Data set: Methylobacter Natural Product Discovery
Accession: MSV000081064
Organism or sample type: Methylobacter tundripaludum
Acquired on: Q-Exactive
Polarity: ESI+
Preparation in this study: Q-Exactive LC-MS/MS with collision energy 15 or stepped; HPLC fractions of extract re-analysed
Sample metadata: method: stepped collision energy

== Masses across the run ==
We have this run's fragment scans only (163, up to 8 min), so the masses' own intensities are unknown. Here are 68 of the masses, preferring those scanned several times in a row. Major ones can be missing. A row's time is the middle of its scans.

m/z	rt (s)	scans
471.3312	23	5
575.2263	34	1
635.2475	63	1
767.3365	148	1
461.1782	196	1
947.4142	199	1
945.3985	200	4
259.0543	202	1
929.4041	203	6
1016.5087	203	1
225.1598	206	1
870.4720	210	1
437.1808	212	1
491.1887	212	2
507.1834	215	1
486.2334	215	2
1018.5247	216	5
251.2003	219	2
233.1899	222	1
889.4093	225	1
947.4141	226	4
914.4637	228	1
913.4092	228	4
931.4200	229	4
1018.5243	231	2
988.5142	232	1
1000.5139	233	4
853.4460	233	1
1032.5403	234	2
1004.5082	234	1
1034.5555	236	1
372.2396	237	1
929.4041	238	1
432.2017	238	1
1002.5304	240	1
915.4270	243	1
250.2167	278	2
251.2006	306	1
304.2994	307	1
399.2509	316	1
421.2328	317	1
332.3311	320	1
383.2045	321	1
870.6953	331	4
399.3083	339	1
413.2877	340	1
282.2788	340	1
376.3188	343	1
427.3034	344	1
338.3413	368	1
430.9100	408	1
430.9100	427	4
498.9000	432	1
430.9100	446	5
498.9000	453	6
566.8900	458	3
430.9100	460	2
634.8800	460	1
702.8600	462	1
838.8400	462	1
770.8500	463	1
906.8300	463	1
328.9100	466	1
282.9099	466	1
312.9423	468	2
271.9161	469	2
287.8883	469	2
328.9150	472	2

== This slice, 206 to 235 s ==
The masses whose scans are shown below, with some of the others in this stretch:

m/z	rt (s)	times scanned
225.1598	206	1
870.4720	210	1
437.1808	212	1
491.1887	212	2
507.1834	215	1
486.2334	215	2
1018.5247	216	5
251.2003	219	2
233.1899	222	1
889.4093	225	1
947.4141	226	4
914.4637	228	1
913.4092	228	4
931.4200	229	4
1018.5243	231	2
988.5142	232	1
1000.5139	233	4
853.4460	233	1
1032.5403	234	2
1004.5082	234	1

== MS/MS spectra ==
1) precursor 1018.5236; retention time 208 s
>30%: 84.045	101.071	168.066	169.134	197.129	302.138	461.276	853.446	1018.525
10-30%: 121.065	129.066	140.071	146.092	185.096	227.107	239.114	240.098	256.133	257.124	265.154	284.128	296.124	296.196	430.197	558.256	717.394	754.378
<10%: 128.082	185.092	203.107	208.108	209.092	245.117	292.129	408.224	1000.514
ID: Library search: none. Formula: undetermined. By mass alone: 169.134 C9H17N2O+, 168.066 C8H10NO3+, 146.092 C5H12N3O2+, 140.071 C7H10NO2+, 129.066 C5H9N2O2+, 128.082 C5H10N3O+, 121.065 C8H9O+, 101.071 C4H9N2O+, 84.045 C4H6NO+. Often a marker: 84.045 (glutamate or glutamine fragment); isomers are possible.

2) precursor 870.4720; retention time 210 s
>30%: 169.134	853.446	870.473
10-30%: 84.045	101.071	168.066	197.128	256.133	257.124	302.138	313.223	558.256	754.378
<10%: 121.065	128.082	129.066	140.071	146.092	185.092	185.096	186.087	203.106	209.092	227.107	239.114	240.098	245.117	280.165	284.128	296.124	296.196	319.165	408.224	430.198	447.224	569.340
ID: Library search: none. Formula: undetermined. Neutral losses: NH3 to 853.446. By mass alone: 169.134 C9H17N2O+, 168.066 C8H10NO3+, 146.092 C5H12N3O2+, 140.071 C7H10NO2+, 129.066 C5H9N2O2+, 121.065 C8H9O+, 101.071 C4H9N2O+, 84.045 C4H6NO+.

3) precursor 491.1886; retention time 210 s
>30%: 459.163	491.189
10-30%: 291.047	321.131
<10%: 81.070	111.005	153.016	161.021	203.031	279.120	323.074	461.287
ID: C23H32NaO10+; most likely C23H32O10 as [M+Na]+. No structure assigned.
Peak formulas, by exact mass:
  491.189 C23H32NaO10+ precursor
  459.163 C22H28NaO9+ (CH4O lost)
  323.074 C13H16NaO8+ (C10H16O2 lost)
  321.131 C15H22NaO6+ (C8H10O4 lost)
  291.047 C12H12NaO7+
  279.120 C13H20NaO5+

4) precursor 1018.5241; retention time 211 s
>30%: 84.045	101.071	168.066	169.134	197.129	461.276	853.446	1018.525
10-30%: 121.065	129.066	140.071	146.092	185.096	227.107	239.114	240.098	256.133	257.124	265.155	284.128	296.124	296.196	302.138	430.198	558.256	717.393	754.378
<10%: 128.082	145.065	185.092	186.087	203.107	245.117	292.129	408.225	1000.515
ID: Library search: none. Formula: undetermined. By mass alone: 169.134 C9H17N2O+, 168.066 C8H10NO3+, 146.092 C5H12N3O2+, 140.071 C7H10NO2+, 129.066 C5H9N2O2+, 128.082 C5H10N3O+, 121.065 C8H9O+, 101.071 C4H9N2O+, 84.045 C4H6NO+. Often a marker: 84.045 (glutamate or glutamine fragment); isomers are possible.

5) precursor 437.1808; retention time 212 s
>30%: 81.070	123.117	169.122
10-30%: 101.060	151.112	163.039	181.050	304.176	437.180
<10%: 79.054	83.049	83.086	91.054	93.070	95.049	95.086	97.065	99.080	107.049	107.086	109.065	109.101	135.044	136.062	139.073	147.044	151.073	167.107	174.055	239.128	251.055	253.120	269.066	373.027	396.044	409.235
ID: Tentative composition C22H29O9+.
Peak formulas, by exact mass:
  437.180 C22H29O9+ precursor
  269.066 C12H13O7+ (C10H16O2 lost)
  239.128 C13H19O4+ (C9H10O5 lost)
  181.050 C9H9O4+
  169.122 C10H17O2+
  163.039 C9H7O3+
  151.112 C10H15O+
  135.044 C8H7O2+
  123.117 C9H15+
  109.065 C7H9O+
  107.049 C7H7O+
  101.060 C5H9O2+
  95.086 C7H11+
  95.049 C6H7O+
  81.070 C6H9+
  79.054 C6H7+

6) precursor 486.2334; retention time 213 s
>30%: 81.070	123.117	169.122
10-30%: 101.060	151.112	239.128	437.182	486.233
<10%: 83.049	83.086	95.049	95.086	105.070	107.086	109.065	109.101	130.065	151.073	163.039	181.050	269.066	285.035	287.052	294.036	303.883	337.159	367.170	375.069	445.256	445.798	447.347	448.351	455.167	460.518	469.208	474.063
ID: Appears at about the same time as scan 3, and the two masses fit one molecule, C23H32O10, as [M+Na]+ there and [M+NH4]+ here. The ion is then C23H36NO10+.
Peak formulas, by exact mass:
  486.233 C23H36NO10+ precursor
  469.208 C23H33O10+ (NH3 lost)
  437.182 C22H29O9+
  239.128 C13H19O4+
  169.122 C10H17O2+
  163.039 C9H7O3+
  151.112 C10H15O+
  123.117 C9H15+
  101.060 C5H9O2+
  95.049 C6H7O+
  83.049 C5H7O+
  81.070 C6H9+

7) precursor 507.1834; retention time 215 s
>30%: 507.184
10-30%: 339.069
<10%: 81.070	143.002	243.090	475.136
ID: C23H32NaO11+; most likely C23H32O11 as [M+Na]+. No structure assigned.
Peak formulas, by exact mass:
  507.184 C23H32NaO11+ precursor
  339.069 C13H16NaO9+ (C10H16O2 lost)

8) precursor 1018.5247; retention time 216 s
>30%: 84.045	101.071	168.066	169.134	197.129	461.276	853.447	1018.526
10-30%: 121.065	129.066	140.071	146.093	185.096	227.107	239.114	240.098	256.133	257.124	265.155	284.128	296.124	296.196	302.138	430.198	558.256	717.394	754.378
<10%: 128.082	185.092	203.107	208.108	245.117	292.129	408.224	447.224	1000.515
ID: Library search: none. Formula: undetermined. By mass alone: 169.134 C9H17N2O+, 168.066 C8H10NO3+, 146.093 C5H12N3O2+, 140.071 C7H10NO2+, 129.066 C5H9N2O2+, 128.082 C5H10N3O+, 121.065 C8H9O+, 101.071 C4H9N2O+, 84.045 C4H6NO+. Often a marker: 84.045 (glutamate or glutamine fragment); isomers are possible.

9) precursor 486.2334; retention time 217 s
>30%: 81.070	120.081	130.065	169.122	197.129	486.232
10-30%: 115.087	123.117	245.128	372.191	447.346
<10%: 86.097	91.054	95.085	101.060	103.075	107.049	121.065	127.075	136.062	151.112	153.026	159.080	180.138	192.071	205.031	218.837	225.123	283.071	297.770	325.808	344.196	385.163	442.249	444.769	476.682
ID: Elutes with scan 3, and together they fit one molecule, C23H32O10, as [M+Na]+ there and [M+NH4]+ here. The ion is then C23H36NO10+.
Peak formulas, by exact mass:
  486.232 C23H36NO10+ precursor
  385.163 C22H25O6+
  372.191 C22H28O5+•
  180.138 C11H18NO+
  169.122 C10H17O2+
  159.080 C11H11O+
  151.112 C10H15O+
  127.075 C7H11O2+
  123.117 C9H15+
  121.065 C8H9O+
  107.049 C7H7O+
  103.075 C5H11O2+
  101.060 C5H9O2+
  95.085 C7H11+
  91.054 C7H7+
  81.070 C6H9+

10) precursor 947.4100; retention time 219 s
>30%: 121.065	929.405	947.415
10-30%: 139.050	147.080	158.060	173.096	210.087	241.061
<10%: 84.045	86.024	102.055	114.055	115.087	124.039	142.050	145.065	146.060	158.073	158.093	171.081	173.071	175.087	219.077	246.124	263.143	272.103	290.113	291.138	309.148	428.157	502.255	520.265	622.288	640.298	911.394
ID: Tentative composition C46H59N8O14+. This scan alone may not settle the call.
Peak formulas, by exact mass:
  947.415 C46H59N8O14+ precursor
  929.405 C46H57N8O13+ (H2O lost)
  911.394 C46H55N8O12+ (2 H2O lost)
  309.148 C20H21O3+
  290.113 C14H16N3O4+
  272.103 C14H14N3O3+
  263.143 C19H19O+
  246.124 C13H16N3O2+
  241.061 C13H9N2O3+
  219.077 C11H11N2O3+
  210.087 C9H12N3O3+
  175.087 C10H11N2O+
  173.096 C12H13O+
  173.071 C10H9N2O+
  171.081 C12H11O+
  158.093 C6H12N3O2+
  158.060 C10H8NO+
  147.080 C10H11O+
  146.060 C9H8NO+
  145.065 C10H9O+
  142.050 C6H8NO3+
  139.050 C6H7N2O2+
  124.039 C6H6NO2+
  121.065 C8H9O+
  115.087 C5H11N2O+
  114.055 C5H8NO2+
  102.055 C4H8NO2+
  86.024 C3H4NO2+
  84.045 C4H6NO+

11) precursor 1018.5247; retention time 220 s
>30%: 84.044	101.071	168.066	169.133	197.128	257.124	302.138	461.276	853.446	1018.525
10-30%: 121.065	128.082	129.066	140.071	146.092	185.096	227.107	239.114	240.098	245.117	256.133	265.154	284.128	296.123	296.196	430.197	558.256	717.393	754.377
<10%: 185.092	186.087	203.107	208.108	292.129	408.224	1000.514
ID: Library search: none. Formula: undetermined. By mass alone: 146.092 C5H12N3O2+, 129.066 C5H9N2O2+, 128.082 C5H10N3O+, 101.071 C4H9N2O+, 84.044 C4H6NO+. Often a marker: 84.044 (glutamate or glutamine fragment); isomers are possible.

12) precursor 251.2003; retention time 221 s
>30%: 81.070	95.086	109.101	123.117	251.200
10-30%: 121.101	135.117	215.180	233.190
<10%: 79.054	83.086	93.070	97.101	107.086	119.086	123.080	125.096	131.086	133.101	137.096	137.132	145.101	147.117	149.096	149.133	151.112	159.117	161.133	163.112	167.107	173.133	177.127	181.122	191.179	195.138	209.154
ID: The ion is C16H27O2+. Class: Fatty Acyls.
Peak formulas, by exact mass:
  251.200 C16H27O2+ precursor
  233.190 C16H25O+ (H2O lost)
  215.180 C16H23+ (2 H2O lost)
  209.154 C13H21O2+ (C3H6 lost)
  195.138 C12H19O2+ (C4H8 lost)
  191.179 C14H23+ (C2H4O2 lost)
  181.122 C11H17O2+ (C5H10 lost)
  177.127 C12H17O+ (C4H10O lost)
  173.133 C13H17+
  163.112 C11H15O+ (C5H12O lost)
  161.133 C12H17+ (C4H10O2 lost)
  149.133 C11H17+ (C5H10O2 lost)
  149.096 C10H13O+ (C6H14O lost)
  147.117 C11H15+ (C5H12O2 lost)
  137.132 C10H17+ (C6H10O2 lost)
  135.117 C10H15+ (C6H12O2 lost)
  133.101 C10H13+ (C6H14O2 lost)
  131.086 C10H11+
  125.096 C8H13O+ (C8H14O lost)
  123.117 C9H15+ (C7H12O2 lost)
  121.101 C9H13+ (C7H14O2 lost)
  119.086 C9H11+ (C7H16O2 lost)
  109.101 C8H13+ (C8H14O2 lost)
  107.086 C8H11+ (C8H16O2 lost)
  97.101 C7H13+ (C9H14O2 lost)
  95.086 C7H11+ (C9H16O2 lost)
  93.070 C7H9+ (C9H18O2 lost)
  83.086 C6H11+ (C10H16O2 lost)
  81.070 C6H9+ (C10H18O2 lost)
  79.054 C6H7+ (C10H20O2 lost)

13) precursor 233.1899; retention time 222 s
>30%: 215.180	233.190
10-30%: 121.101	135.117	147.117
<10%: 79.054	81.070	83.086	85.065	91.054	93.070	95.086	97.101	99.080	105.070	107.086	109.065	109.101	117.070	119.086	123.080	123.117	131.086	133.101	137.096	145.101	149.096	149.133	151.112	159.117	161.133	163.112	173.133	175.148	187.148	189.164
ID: The ion is C16H25O+.
Peak formulas, by exact mass:
  233.190 C16H25O+ precursor
  215.180 C16H23+ (H2O lost)
  189.164 C14H21+ (C2H4O lost)
  187.148 C14H19+ (C2H6O lost)
  175.148 C13H19+ (C3H6O lost)
  173.133 C13H17+ (C3H8O lost)
  163.112 C11H15O+ (C5H10 lost)
  161.133 C12H17+ (C4H8O lost)
  159.117 C12H15+ (C4H10O lost)
  151.112 C10H15O+ (C6H10 lost)
  149.133 C11H17+ (C5H8O lost)
  149.096 C10H13O+ (C6H12 lost)
  147.117 C11H15+ (C5H10O lost)
  145.101 C11H13+ (C5H12O lost)
  137.096 C9H13O+ (C7H12 lost)
  135.117 C10H15+ (C6H10O lost)
  133.101 C10H13+ (C6H12O lost)
  131.086 C10H11+ (C6H14O lost)
  123.117 C9H15+ (C7H10O lost)
  123.080 C8H11O+ (C8H14 lost)
  121.101 C9H13+ (C7H12O lost)
  119.086 C9H11+ (C7H14O lost)
  117.070 C9H9+ (C7H16O lost)
  109.101 C8H13+ (C8H12O lost)
  109.065 C7H9O+ (C9H16 lost)
  107.086 C8H11+ (C8H14O lost)
  105.070 C8H9+ (C8H16O lost)
  99.080 C6H11O+ (C10H14 lost)
  95.086 C7H11+ (C9H14O lost)
  93.070 C7H9+ (C9H16O lost)
  91.054 C7H7+ (C9H18O lost)
  83.086 C6H11+ (C10H14O lost)
  81.070 C6H9+ (C10H16O lost)
  79.054 C6H7+ (C10H18O lost)

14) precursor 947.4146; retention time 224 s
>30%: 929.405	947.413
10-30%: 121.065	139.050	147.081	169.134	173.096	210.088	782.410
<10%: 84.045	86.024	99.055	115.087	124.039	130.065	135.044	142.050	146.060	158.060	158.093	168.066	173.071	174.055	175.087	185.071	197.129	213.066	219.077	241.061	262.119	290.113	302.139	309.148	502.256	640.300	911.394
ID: Tentative composition C46H59N8O14+. This scan alone may not settle the call.
Peak formulas, by exact mass:
  947.413 C46H59N8O14+ precursor
  929.405 C46H57N8O13+ (H2O lost)
  911.394 C46H55N8O12+ (2 H2O lost)
  309.148 C20H21O3+
  262.119 C13H16N3O3+
  241.061 C13H9N2O3+
  219.077 C11H11N2O3+
  213.066 C12H9N2O2+
  210.088 C9H12N3O3+
  197.129 C10H17N2O2+
  185.071 C11H9N2O+
  175.087 C10H11N2O+
  174.055 C10H8NO2+
  173.096 C12H13O+
  173.071 C10H9N2O+
  169.134 C9H17N2O+
  168.066 C8H10NO3+
  158.093 C6H12N3O2+
  158.060 C10H8NO+
  147.081 C10H11O+
  146.060 C9H8NO+
  142.050 C6H8NO3+
  139.050 C6H7N2O2+
  135.044 C8H7O2+
  130.065 C9H8N+
  124.039 C6H6NO2+
  121.065 C8H9O+
  115.087 C5H11N2O+
  99.055 C4H7N2O+
  86.024 C3H4NO2+
  84.045 C4H6NO+

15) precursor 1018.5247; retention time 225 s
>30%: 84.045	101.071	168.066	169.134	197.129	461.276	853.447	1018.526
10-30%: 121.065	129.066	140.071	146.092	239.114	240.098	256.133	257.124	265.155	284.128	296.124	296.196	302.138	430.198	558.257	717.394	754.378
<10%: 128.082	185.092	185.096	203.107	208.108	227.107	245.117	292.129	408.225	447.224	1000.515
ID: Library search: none. Formula: undetermined. By mass alone: 169.134 C9H17N2O+, 168.066 C8H10NO3+, 146.092 C5H12N3O2+, 140.071 C7H10NO2+, 129.066 C5H9N2O2+, 128.082 C5H10N3O+, 121.065 C8H9O+, 101.071 C4H9N2O+, 84.045 C4H6NO+. Often a marker: 84.045 (glutamate or glutamine fragment); isomers are possible.

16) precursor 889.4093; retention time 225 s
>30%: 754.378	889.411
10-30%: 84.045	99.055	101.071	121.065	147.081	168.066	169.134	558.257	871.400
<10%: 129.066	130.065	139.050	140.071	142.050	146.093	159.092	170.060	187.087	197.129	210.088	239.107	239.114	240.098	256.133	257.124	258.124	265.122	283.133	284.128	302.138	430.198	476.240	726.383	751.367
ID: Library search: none. Formula: undetermined. Neutral losses: H2O to 871.400. By mass alone: 169.134 C9H17N2O+, 168.066 C8H10NO3+, 159.092 C10H11N2+, 142.050 C6H8NO3+, 140.071 C7H10NO2+, 139.050 C6H7N2O2+, 130.065 C9H8N+, 129.066 C5H9N2O2+, 121.065 C8H9O+, 101.071 C4H9N2O+, 99.055 C4H7N2O+, 84.045 C4H6NO+. Often a marker: 130.065 (indole methylene), 84.045 (glutamate or glutamine fragment); isomers are possible.

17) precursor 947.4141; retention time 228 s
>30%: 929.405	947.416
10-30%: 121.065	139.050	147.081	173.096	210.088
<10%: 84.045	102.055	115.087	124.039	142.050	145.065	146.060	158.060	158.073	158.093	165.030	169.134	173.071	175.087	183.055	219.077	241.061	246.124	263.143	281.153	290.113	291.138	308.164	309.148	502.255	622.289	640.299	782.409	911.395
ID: Tentative composition C46H59N8O14+. This scan alone may not settle the call.
Peak formulas, by exact mass:
  947.416 C46H59N8O14+ precursor
  929.405 C46H57N8O13+ (H2O lost)
  911.395 C46H55N8O12+ (2 H2O lost)
  309.148 C20H21O3+
  308.164 C20H22NO2+
  290.113 C14H16N3O4+
  281.153 C19H21O2+
  263.143 C19H19O+
  246.124 C13H16N3O2+
  241.061 C13H9N2O3+
  219.077 C11H11N2O3+
  210.088 C9H12N3O3+
  183.055 C11H7N2O+
  175.087 C10H11N2O+
  173.096 C12H13O+
  173.071 C10H9N2O+
  169.134 C9H17N2O+
  165.030 C7H5N2O3+
  158.093 C6H12N3O2+
  158.060 C10H8NO+
  147.081 C10H11O+
  146.060 C9H8NO+
  145.065 C10H9O+
  142.050 C6H8NO3+
  139.050 C6H7N2O2+
  124.039 C6H6NO2+
  121.065 C8H9O+
  115.087 C5H11N2O+
  102.055 C4H8NO2+
  84.045 C4H6NO+

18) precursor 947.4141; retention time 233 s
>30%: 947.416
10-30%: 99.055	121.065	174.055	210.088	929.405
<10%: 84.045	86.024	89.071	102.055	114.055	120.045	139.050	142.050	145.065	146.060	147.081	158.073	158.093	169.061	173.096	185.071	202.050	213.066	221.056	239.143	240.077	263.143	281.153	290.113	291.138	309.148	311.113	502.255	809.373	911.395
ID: Tentative composition C46H59N8O14+. This scan alone may not settle the call.
Peak formulas, by exact mass:
  947.416 C46H59N8O14+ precursor
  929.405 C46H57N8O13+ (H2O lost)
  911.395 C46H55N8O12+ (2 H2O lost)
  309.148 C20H21O3+
  290.113 C14H16N3O4+
  281.153 C19H21O2+
  263.143 C19H19O+
  240.077 C13H10N3O2+
  239.143 C17H19O+
  213.066 C12H9N2O2+
  210.088 C9H12N3O3+
  202.050 C11H8NO3+
  185.071 C11H9N2O+
  174.055 C10H8NO2+
  173.096 C12H13O+
  169.061 C7H9N2O3+
  158.093 C6H12N3O2+
  147.081 C10H11O+
  146.060 C9H8NO+
  145.065 C10H9O+
  142.050 C6H8NO3+
  139.050 C6H7N2O2+
  121.065 C8H9O+
  120.045 C7H6NO+
  114.055 C5H8NO2+
  102.055 C4H8NO2+
  99.055 C4H7N2O+
  89.071 C3H9N2O+
  86.024 C3H4NO2+
  84.045 C4H6NO+

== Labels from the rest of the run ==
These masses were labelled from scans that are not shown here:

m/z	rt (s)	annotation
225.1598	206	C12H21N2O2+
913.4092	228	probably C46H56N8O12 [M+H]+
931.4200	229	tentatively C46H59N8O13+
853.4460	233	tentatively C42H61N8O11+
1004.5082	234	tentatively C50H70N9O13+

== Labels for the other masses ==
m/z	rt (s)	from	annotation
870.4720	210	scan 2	unknown
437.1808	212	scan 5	tentatively C22H29O9+
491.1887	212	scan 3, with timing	probably [M+Na]+ of the molecule that gives 486.2334 (C23H32O10)
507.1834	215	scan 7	probably C23H32O11 [M+Na]+
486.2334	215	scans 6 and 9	probably C23H32O10 [M+NH4]+
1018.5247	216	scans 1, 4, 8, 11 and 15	unknown
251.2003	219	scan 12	C16H27O2+
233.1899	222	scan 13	C16H25O+
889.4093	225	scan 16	unknown
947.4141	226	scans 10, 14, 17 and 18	tentatively C46H59N8O14+
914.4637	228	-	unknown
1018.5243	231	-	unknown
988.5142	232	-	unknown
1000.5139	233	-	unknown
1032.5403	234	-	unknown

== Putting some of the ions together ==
- At 215 s, 2 masses probably come from one molecule, C23H32O10: 486.2334 [M+NH4]+ and 491.1887 [M+Na]+.